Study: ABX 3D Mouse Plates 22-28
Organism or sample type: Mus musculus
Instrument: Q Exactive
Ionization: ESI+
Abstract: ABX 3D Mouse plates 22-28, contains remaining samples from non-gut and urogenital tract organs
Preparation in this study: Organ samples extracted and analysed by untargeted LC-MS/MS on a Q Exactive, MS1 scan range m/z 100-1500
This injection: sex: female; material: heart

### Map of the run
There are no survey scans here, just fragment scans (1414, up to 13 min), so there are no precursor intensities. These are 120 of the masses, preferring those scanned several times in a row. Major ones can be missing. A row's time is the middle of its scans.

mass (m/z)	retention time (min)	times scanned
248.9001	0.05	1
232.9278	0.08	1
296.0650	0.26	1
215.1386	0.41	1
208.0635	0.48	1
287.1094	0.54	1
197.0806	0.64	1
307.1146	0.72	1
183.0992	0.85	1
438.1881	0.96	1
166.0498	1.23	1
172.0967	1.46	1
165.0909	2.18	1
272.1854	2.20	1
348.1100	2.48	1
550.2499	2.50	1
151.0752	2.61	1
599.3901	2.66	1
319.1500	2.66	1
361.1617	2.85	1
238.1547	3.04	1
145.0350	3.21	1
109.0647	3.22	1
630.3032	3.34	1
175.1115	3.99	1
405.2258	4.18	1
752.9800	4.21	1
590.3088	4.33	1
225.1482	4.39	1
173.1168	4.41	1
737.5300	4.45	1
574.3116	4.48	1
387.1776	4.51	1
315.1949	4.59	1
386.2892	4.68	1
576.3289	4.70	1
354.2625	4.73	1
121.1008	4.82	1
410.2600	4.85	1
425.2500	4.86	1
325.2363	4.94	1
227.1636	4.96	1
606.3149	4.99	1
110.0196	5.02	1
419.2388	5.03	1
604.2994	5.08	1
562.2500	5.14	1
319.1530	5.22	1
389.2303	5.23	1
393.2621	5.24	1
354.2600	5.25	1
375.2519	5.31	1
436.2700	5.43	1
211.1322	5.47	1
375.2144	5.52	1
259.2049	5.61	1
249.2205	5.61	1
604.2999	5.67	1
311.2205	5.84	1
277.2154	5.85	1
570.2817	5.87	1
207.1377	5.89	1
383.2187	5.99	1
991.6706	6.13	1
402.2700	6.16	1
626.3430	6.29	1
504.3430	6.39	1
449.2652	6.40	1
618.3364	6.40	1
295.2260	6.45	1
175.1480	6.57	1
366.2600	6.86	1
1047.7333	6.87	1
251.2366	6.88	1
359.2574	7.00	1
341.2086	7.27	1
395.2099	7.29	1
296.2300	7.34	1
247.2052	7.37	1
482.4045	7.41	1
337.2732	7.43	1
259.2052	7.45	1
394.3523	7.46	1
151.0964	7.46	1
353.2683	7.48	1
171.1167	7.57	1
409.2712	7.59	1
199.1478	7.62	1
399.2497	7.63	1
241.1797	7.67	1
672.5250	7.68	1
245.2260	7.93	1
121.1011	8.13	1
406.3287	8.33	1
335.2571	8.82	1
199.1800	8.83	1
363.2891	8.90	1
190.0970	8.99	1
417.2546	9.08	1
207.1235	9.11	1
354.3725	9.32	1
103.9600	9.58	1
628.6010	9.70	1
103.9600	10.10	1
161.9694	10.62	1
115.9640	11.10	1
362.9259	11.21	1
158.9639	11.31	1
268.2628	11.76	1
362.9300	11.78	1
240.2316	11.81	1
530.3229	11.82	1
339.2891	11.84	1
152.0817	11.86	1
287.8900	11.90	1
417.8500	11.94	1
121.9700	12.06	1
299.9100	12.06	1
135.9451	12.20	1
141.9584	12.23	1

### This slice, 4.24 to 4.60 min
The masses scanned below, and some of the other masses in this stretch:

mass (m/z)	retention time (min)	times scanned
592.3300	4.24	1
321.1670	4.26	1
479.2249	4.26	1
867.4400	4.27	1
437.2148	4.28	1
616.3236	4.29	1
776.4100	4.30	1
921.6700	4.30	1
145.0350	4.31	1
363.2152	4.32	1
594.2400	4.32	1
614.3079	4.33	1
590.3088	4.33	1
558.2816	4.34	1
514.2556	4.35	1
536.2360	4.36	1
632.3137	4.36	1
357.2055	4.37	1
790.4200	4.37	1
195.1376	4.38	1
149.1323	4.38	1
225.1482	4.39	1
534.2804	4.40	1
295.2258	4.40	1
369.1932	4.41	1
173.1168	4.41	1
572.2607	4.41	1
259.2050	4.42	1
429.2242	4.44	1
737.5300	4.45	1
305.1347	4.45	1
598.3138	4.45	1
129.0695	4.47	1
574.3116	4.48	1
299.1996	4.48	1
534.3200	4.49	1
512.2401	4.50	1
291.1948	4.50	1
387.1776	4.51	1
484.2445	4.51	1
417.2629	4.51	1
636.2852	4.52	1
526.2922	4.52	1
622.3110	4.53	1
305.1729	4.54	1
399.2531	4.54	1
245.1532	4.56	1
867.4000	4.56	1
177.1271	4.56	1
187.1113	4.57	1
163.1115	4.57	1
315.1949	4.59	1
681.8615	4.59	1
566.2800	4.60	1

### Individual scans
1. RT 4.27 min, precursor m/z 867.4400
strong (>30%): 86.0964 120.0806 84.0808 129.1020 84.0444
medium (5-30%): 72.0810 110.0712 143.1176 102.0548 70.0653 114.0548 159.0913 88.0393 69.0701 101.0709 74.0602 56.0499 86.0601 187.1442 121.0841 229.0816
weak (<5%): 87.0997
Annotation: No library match. No confident formula. Low-mass fragments fit 159.0913 C10H11N2+, 143.1176 C7H15N2O+, 129.1020 C6H13N2O+, 120.0806 C8H10N+, 114.0548 C5H8NO2+, 110.0712 C5H8N3+, 102.0548 C4H8NO2+, 101.0709 C4H9N2O+, 88.0393 C3H6NO2+, 86.0964 C5H12N+, 86.0601 C4H8NO+, 84.0808 C5H10N+, 84.0444 C4H6NO+, 74.0602 C3H8NO+, 72.0810 C4H10N+, 70.0653 C4H8N+, 69.0701 C5H9+, 56.0499 C3H6N+. Often a marker: 120.0806 (phenylalanine immonium), 110.0712 (histidine immonium), 86.0964 (leucine or isoleucine immonium); isomers are possible.

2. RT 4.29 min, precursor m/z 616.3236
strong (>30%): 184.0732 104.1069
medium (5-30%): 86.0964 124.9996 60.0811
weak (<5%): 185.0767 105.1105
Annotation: Tentatively the lipid LPC 22:6;O3 (C30H50NO10P, [M+H]+).
Peaks: 184.0732 C5H15NO4P+; 124.9996 C2H6O4P+; 104.1069 C5H14NO+; 86.0964 C5H12N+; 60.0811 C3H10N+

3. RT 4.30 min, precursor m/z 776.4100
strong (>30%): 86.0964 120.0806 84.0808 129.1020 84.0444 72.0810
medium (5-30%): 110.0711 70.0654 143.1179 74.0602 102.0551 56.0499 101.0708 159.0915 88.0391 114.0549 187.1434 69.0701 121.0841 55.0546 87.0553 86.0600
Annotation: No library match. No confident formula. Low-mass fragments fit 159.0915 C10H11N2+, 143.1179 C7H15N2O+, 129.1020 C6H13N2O+, 120.0806 C8H10N+, 114.0549 C5H8NO2+, 110.0711 C5H8N3+, 102.0551 C4H8NO2+, 101.0708 C4H9N2O+, 88.0391 C3H6NO2+, 87.0553 C3H7N2O+, 86.0964 C5H12N+, 86.0600 C4H8NO+, 84.0808 C5H10N+, 84.0444 C4H6NO+, 74.0602 C3H8NO+, 72.0810 C4H10N+, 70.0654 C4H8N+, 69.0701 C5H9+, 56.0499 C3H6N+, 55.0546 C4H7+. Often a marker: 120.0806 (phenylalanine immonium), 110.0711 (histidine immonium), 86.0964 (leucine or isoleucine immonium); isomers are possible.

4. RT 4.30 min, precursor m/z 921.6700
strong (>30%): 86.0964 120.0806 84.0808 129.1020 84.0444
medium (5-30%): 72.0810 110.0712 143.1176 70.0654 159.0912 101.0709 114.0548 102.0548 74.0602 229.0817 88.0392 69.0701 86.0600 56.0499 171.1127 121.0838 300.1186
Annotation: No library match. No confident formula. Low-mass fragments fit 171.1127 C8H15N2O2+, 159.0912 C10H11N2+, 143.1176 C7H15N2O+, 129.1020 C6H13N2O+, 120.0806 C8H10N+, 114.0548 C5H8NO2+, 110.0712 C5H8N3+, 102.0548 C4H8NO2+, 101.0709 C4H9N2O+, 88.0392 C3H6NO2+, 86.0964 C5H12N+, 86.0600 C4H8NO+, 84.0808 C5H10N+, 84.0444 C4H6NO+, 74.0602 C3H8NO+, 72.0810 C4H10N+, 70.0654 C4H8N+, 69.0701 C5H9+, 56.0499 C3H6N+. Often a marker: 120.0806 (phenylalanine immonium), 110.0712 (histidine immonium), 86.0964 (leucine or isoleucine immonium); isomers are possible.

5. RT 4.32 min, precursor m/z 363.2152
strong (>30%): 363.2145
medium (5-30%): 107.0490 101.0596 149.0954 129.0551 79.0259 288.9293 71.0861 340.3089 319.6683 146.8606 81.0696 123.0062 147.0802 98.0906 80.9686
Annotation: The ion is C21H31O5+. A better scan would help confirm this.
Peaks: 363.2145 precursor; 149.0954 C10H13O+; 147.0802 C10H11O+; 129.0551 C6H9O3+; 107.0490 C7H7O+; 101.0596 C5H9O2+; 81.0696 C6H9+; 71.0861 C5H11+

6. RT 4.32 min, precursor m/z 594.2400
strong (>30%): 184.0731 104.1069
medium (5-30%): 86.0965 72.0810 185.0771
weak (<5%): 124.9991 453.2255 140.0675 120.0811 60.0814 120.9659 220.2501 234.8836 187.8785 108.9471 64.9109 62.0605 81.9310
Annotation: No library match. No confident formula. Low-mass fragments fit 104.1069 C5H14NO+, 86.0965 C5H12N+, 72.0810 C4H10N+. Often a marker: 104.1069 (choline); isomers are possible.

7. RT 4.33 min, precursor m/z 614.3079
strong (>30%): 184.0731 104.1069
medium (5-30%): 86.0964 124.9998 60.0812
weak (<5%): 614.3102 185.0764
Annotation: Ion formula probably C30H49NO10P+. Class: Glycerophospholipids.
Peaks: 614.3102 precursor; 184.0731 C5H15NO4P+; 124.9998 C2H6O4P+; 104.1069 C5H14NO+; 86.0964 C5H12N+; 60.0812 C3H10N+

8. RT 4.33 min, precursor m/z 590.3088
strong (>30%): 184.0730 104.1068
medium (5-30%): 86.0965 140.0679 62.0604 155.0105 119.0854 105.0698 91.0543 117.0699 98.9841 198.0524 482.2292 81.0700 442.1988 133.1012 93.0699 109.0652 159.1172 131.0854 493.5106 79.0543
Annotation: Ion formula probably C28H49NO10P+. A better scan would help confirm this.
Peaks: 442.1988 C21H33NO7P+; 198.0524 C5H13NO5P+; 184.0730 C5H15NO4P+; 159.1172 C12H15+; 155.0105 C3H8O5P+; 133.1012 C10H13+; 131.0854 C10H11+; 119.0854 C9H11+; 117.0699 C9H9+; 109.0652 C7H9O+; 105.0698 C8H9+; 104.1068 C5H14NO+; 98.9841 H4O4P+; 93.0699 C7H9+; 91.0543 C7H7+; 86.0965 C5H12N+; 81.0700 C6H9+; 79.0543 C6H7+; 62.0604 C2H8NO+
Ranked candidates for C28H50NO11P [M+H-H2O]+: 2-(prostaglandin G2)-glycero-3-phosphocholine, CCCCCC(C=CC1C2CC(OO2)C1CC=CCCCC(=O)OC(CO)COP(=O)([O-])OCC[N+](C)(C)C)OO 0.22; none of these 0.78

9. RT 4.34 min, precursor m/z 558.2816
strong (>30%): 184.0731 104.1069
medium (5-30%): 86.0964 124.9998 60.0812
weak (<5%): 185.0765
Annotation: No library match. Formula candidates: C27H45NO9P+ 0.73; C32H41NNaO6+ 0.12. If right, neutral C27H44NO9P, [M+H]+. Assuming C27H45NO9P+: peaks explained: 184.0731 C5H15NO4P+, 124.9998 C2H6O4P+, 104.1069 C5H14NO+, 86.0964 C5H12N+, 60.0812 C3H10N+.

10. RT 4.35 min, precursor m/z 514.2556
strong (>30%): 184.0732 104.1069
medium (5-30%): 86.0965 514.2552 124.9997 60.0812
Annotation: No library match. Formula candidates: C25H41NO8P+ 0.86; C30H37NNaO5+ 0.09. If right, neutral C25H40NO8P, [M+H]+. Assuming C25H41NO8P+: fragment formulas: 184.0732 C5H15NO4P+, 124.9997 C2H6O4P+, 104.1069 C5H14NO+, 86.0965 C5H12N+, 60.0812 C3H10N+.

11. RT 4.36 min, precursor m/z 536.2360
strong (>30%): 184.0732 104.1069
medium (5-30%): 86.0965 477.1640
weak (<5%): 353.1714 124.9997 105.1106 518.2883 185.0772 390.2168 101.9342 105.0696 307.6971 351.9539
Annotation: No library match. Formula candidates: C27H35N3NaO7+ 0.34. Losses from the precursor: C3H9N to 477.1640. Low-mass fragments fit 104.1069 C5H14NO+, 86.0965 C5H12N+. Often a marker: 104.1069 (choline); isomers are possible.

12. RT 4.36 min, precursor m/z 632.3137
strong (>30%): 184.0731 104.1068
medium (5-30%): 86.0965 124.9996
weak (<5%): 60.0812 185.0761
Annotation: Tentatively the lipid LPC 24:7 (C32H52NO7P, [M+K]+).
Peaks: 104.1068 C5H14NO+; 86.0965 C5H12N+

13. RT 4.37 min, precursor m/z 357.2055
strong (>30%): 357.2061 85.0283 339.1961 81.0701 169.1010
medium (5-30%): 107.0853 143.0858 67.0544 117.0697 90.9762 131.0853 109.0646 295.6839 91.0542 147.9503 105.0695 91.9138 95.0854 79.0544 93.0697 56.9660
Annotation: The ion is C22H29O4+.
Peaks: 357.2061 precursor; 339.1961 C22H27O3+ (loss of H2O); 169.1010 C13H13+; 143.0858 C11H11+; 131.0853 C10H11+; 117.0697 C9H9+; 109.0646 C7H9O+; 107.0853 C8H11+; 105.0695 C8H9+; 95.0854 C7H11+; 93.0697 C7H9+; 91.0542 C7H7+; 85.0283 C4H5O2+; 81.0701 C6H9+; 79.0544 C6H7+; 67.0544 C5H7+

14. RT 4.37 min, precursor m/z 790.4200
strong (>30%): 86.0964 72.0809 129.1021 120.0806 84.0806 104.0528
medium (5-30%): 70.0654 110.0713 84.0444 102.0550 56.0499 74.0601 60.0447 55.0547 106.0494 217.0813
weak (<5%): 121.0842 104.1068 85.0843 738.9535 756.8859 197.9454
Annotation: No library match. No confident formula. Low-mass fragments fit 129.1021 C6H13N2O+, 120.0806 C8H10N+, 110.0713 C5H8N3+, 106.0494 C3H8NO3+, 102.0550 C4H8NO2+, 86.0964 C5H12N+, 84.0806 C5H10N+, 84.0444 C4H6NO+, 74.0601 C3H8NO+, 72.0809 C4H10N+, 70.0654 C4H8N+, 60.0447 C2H6NO+, 56.0499 C3H6N+, 55.0547 C4H7+. Often a marker: 120.0806 (phenylalanine immonium), 110.0713 (histidine immonium), 86.0964 (leucine or isoleucine immonium); isomers are possible.

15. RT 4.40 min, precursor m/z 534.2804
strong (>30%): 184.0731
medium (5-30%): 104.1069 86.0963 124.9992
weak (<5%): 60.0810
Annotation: Ion formula probably C25H45NO9P+. This ion alone may not settle the call.
Peaks: 184.0731 C5H15NO4P+; 124.9992 C2H6O4P+; 104.1069 C5H14NO+; 86.0963 C5H12N+

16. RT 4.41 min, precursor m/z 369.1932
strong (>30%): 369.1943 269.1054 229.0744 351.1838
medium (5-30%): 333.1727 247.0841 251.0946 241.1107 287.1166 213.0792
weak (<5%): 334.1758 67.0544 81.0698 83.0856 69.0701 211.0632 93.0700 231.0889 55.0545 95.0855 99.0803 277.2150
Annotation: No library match. Formula candidates: C16H33O7S+ 0.40; C19H30ClN2O3+ 0.08. Losses from the precursor: H2O to 351.1838, 2 H2O to 333.1727. Low-mass fragments fit 93.0700 C7H9+, 83.0856 C6H11+, 81.0698 C6H9+, 69.0701 C5H9+, 67.0544 C5H7+, 55.0545 C4H7+.

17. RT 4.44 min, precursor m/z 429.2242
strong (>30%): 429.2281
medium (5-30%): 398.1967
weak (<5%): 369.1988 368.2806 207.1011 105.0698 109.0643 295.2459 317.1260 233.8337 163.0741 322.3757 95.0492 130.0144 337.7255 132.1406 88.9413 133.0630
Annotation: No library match. No confident formula. Low-mass fragments fit 109.0643 C7H9O+, 105.0698 C8H9+, 95.0492 C6H7O+.

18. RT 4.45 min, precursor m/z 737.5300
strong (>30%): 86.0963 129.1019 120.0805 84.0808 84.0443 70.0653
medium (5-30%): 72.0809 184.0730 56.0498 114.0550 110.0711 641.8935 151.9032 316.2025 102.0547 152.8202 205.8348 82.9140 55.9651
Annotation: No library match. Formula candidates: C41H73N2O9+ 0.51. Assuming C41H73N2O9+: assigned product ions: 129.1019 C6H13N2O+, 120.0805 C8H10N+, 114.0550 C5H8NO2+, 102.0547 C4H8NO2+, 86.0963 C5H12N+, 84.0808 C5H10N+, 84.0443 C4H6NO+, 72.0809 C4H10N+, 70.0653 C4H8N+, 56.0498 C3H6N+.

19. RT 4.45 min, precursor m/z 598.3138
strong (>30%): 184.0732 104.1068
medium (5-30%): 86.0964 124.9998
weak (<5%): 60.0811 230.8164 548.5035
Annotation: Ion formula probably C30H49NO9P+. This ion alone may not settle the call.
Peaks: 184.0732 C5H15NO4P+; 124.9998 C2H6O4P+; 104.1068 C5H14NO+; 86.0964 C5H12N+

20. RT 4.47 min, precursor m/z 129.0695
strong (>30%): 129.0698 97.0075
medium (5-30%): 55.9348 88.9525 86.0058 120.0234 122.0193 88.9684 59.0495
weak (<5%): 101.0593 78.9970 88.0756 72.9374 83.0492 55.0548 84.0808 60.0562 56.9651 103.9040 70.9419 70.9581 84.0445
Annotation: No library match. No confident formula. Low-mass fragments fit 55.0548 C4H7+.

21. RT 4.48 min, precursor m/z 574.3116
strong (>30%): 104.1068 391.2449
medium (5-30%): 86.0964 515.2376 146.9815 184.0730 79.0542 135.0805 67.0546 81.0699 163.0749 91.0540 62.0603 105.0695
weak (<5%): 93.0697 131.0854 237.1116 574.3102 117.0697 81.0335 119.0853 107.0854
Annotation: Tentatively the lipid LPC 18:2;O2 (C26H50NO9P, [M+Na]+).
Peaks: 574.3102 precursor; 515.2376 C23H41NaO9P+ (loss of C3H9N); 391.2449 C21H36NaO5+; 237.1116 C13H17O4+; 163.0749 C10H11O2+; 146.9815 C2H5NaO4P+; 135.0805 C9H11O+; 131.0854 C10H11+; 117.0697 C9H9+; 105.0695 C8H9+; 104.1068 C5H14NO+; 93.0697 C7H9+; 91.0540 C7H7+; 86.0964 C5H12N+; 81.0699 C6H9+; 81.0335 C5H5O+; 79.0542 C6H7+; 67.0546 C5H7+; 62.0603 C2H8NO+

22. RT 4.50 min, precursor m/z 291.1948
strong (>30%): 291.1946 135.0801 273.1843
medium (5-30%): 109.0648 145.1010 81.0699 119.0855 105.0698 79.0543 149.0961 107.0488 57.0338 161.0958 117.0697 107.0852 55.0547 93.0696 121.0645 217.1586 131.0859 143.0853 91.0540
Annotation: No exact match. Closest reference: FA 18:3;O2 ([M+H-H2O]+ 293.2111), shifted by -2.0157 (-H2). 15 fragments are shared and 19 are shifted. Ion formula C18H27O3+. Treat the relationship as a lead only.
Peaks: 291.1946 precursor; 273.1843 C18H25O2+ (loss of H2O); 161.0958 C11H13O+; 149.0961 C10H13O+; 145.1010 C11H13+; 143.0853 C11H11+; 135.0801 C9H11O+; 131.0859 C10H11+; 121.0645 C8H9O+; 119.0855 C9H11+; 117.0697 C9H9+; 109.0648 C7H9O+; 107.0852 C8H11+; 107.0488 C7H7O+; 105.0698 C8H9+; 93.0696 C7H9+; 91.0540 C7H7+; 81.0699 C6H9+; 79.0543 C6H7+; 57.0338 C3H5O+; 55.0547 C4H7+

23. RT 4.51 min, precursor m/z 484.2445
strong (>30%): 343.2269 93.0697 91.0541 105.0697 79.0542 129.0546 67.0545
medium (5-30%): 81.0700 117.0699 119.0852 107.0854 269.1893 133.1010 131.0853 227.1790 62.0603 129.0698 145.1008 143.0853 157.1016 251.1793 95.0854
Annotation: Level 3: related to LPE 22:6, with -C3H6 (-42.0470 Da). (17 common, 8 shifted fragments) So [M+H]+ of C24H38NO7P. The link is tentative.
Peaks: 343.2269 C22H31O3+; 269.1893 C19H25O+; 251.1793 C19H23+; 227.1790 C17H23+; 157.1016 C12H13+; 145.1008 C11H13+; 143.0853 C11H11+; 133.1010 C10H13+; 131.0853 C10H11+; 129.0698 C10H9+; 129.0546 C6H9O3+; 119.0852 C9H11+; 117.0699 C9H9+; 107.0854 C8H11+; 105.0697 C8H9+; 95.0854 C7H11+; 93.0697 C7H9+; 91.0541 C7H7+; 81.0700 C6H9+; 79.0542 C6H7+; 67.0545 C5H7+

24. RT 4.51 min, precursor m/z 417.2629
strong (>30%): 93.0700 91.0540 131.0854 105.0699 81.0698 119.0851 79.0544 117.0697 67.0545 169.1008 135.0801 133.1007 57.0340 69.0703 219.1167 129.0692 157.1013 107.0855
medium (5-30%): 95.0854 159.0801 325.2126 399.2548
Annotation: The ion is C25H37O5+.
Peaks: 219.1167 C17H15+; 169.1008 C13H13+; 159.0801 C11H11O+; 157.1013 C12H13+; 135.0801 C9H11O+; 133.1007 C10H13+; 131.0854 C10H11+; 129.0692 C10H9+; 119.0851 C9H11+; 117.0697 C9H9+; 107.0855 C8H11+; 105.0699 C8H9+; 95.0854 C7H11+; 93.0700 C7H9+; 91.0540 C7H7+; 81.0698 C6H9+; 79.0544 C6H7+; 69.0703 C5H9+; 67.0545 C5H7+; 57.0340 C3H5O+

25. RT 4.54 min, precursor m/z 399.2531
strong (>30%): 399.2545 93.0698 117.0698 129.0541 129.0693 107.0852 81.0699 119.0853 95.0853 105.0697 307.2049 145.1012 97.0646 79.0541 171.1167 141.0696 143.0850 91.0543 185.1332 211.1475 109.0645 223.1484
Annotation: Level 4: C25H35O4+.
Peaks: 399.2545 precursor; 307.2049 C22H27O+ (loss of C3H8O3); 223.1484 C17H19+; 211.1475 C16H19+; 185.1332 C14H17+; 171.1167 C13H15+; 145.1012 C11H13+; 143.0850 C11H11+; 141.0696 C11H9+; 129.0693 C10H9+; 129.0541 C6H9O3+; 119.0853 C9H11+; 117.0698 C9H9+; 109.0645 C7H9O+; 107.0852 C8H11+; 105.0697 C8H9+; 97.0646 C6H9O+; 95.0853 C7H11+; 93.0698 C7H9+; 91.0543 C7H7+; 81.0699 C6H9+; 79.0541 C6H7+

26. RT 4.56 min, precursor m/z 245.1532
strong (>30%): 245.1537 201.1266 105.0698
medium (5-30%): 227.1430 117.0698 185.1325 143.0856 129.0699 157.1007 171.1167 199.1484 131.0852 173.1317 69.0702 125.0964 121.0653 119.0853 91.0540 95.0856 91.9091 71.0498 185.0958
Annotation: The ion is C16H21O2+.
Peaks: 245.1537 precursor; 227.1430 C16H19O+ (loss of H2O); 201.1266 C14H17O+ (loss of C2H4O); 199.1484 C15H19+ (loss of CH2O2); 185.1325 C14H17+ (loss of C2H4O2); 185.0958 C13H13O+ (loss of C3H8O); 173.1317 C13H17+ (loss of C3H4O2); 171.1167 C13H15+ (loss of C3H6O2); 157.1007 C12H13+ (loss of C4H8O2); 143.0856 C11H11+; 131.0852 C10H11+; 129.0699 C10H9+; 125.0964 C8H13O+; 121.0653 C8H9O+; 119.0853 C9H11+; 117.0698 C9H9+; 105.0698 C8H9+; 95.0856 C7H11+; 91.0540 C7H7+; 71.0498 C4H7O+; 69.0702 C5H9+

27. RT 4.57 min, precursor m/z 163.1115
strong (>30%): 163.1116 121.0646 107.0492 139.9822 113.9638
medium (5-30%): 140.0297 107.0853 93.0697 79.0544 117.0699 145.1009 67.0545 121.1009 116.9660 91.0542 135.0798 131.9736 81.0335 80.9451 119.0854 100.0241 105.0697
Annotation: The ion is C11H15O+.
Peaks: 163.1116 precursor; 145.1009 C11H13+ (loss of H2O); 135.0798 C9H11O+ (loss of C2H4); 121.1009 C9H13+ (loss of C2H2O); 121.0646 C8H9O+ (loss of C3H6); 119.0854 C9H11+ (loss of C2H4O); 117.0699 C9H9+ (loss of C2H6O); 107.0853 C8H11+ (loss of C3H4O); 107.0492 C7H7O+ (loss of C4H8); 105.0697 C8H9+ (loss of C3H6O); 93.0697 C7H9+ (loss of C4H6O); 91.0542 C7H7+ (loss of C4H8O); 81.0335 C5H5O+ (loss of C6H10); 79.0544 C6H7+ (loss of C5H8O); 67.0545 C5H7+ (loss of C6H8O)

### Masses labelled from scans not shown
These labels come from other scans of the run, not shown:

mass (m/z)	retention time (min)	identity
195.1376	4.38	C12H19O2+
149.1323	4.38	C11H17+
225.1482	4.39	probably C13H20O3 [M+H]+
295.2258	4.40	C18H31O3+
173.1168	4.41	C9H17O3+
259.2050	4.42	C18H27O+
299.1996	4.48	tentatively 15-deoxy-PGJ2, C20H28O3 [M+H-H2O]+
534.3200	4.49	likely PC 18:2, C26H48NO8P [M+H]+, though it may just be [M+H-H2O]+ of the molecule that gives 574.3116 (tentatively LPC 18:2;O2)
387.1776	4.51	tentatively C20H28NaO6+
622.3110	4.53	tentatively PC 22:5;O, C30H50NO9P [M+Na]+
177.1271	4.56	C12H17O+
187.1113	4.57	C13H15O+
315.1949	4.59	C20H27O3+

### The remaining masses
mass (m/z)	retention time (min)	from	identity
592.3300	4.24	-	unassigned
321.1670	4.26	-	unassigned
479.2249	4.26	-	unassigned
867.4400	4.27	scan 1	unassigned
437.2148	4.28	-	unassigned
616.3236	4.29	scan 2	tentatively LPC 22:6;O3, C30H50NO10P [M+H]+
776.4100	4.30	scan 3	unassigned
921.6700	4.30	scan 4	unassigned
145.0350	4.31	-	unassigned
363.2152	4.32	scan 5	probably C21H31O5+
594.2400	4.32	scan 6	unassigned
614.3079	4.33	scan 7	tentatively C30H49NO10P+
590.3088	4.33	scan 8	tentatively C28H49NO10P+
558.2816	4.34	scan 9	unassigned
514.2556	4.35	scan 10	unassigned
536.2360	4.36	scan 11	unassigned
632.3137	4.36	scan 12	tentatively LPC 24:7, C32H52NO7P [M+K]+
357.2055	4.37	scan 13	C22H29O4+
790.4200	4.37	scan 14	unassigned
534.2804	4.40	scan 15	tentatively C25H45NO9P+
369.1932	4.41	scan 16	unassigned
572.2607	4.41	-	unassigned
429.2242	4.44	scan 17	unassigned
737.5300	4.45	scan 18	unassigned
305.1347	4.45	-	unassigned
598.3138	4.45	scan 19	tentatively C30H49NO9P+
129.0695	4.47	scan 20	unassigned
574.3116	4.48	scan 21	tentatively LPC 18:2;O2, C26H50NO9P [M+Na]+
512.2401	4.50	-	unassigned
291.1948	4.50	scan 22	C18H27O3+
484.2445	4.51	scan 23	probably C24H38NO7P [M+H]+
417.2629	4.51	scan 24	C25H37O5+
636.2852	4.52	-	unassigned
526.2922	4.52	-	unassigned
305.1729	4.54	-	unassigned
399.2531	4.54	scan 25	C25H35O4+
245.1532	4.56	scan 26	C16H21O2+
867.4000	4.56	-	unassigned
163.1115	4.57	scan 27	C11H15O+
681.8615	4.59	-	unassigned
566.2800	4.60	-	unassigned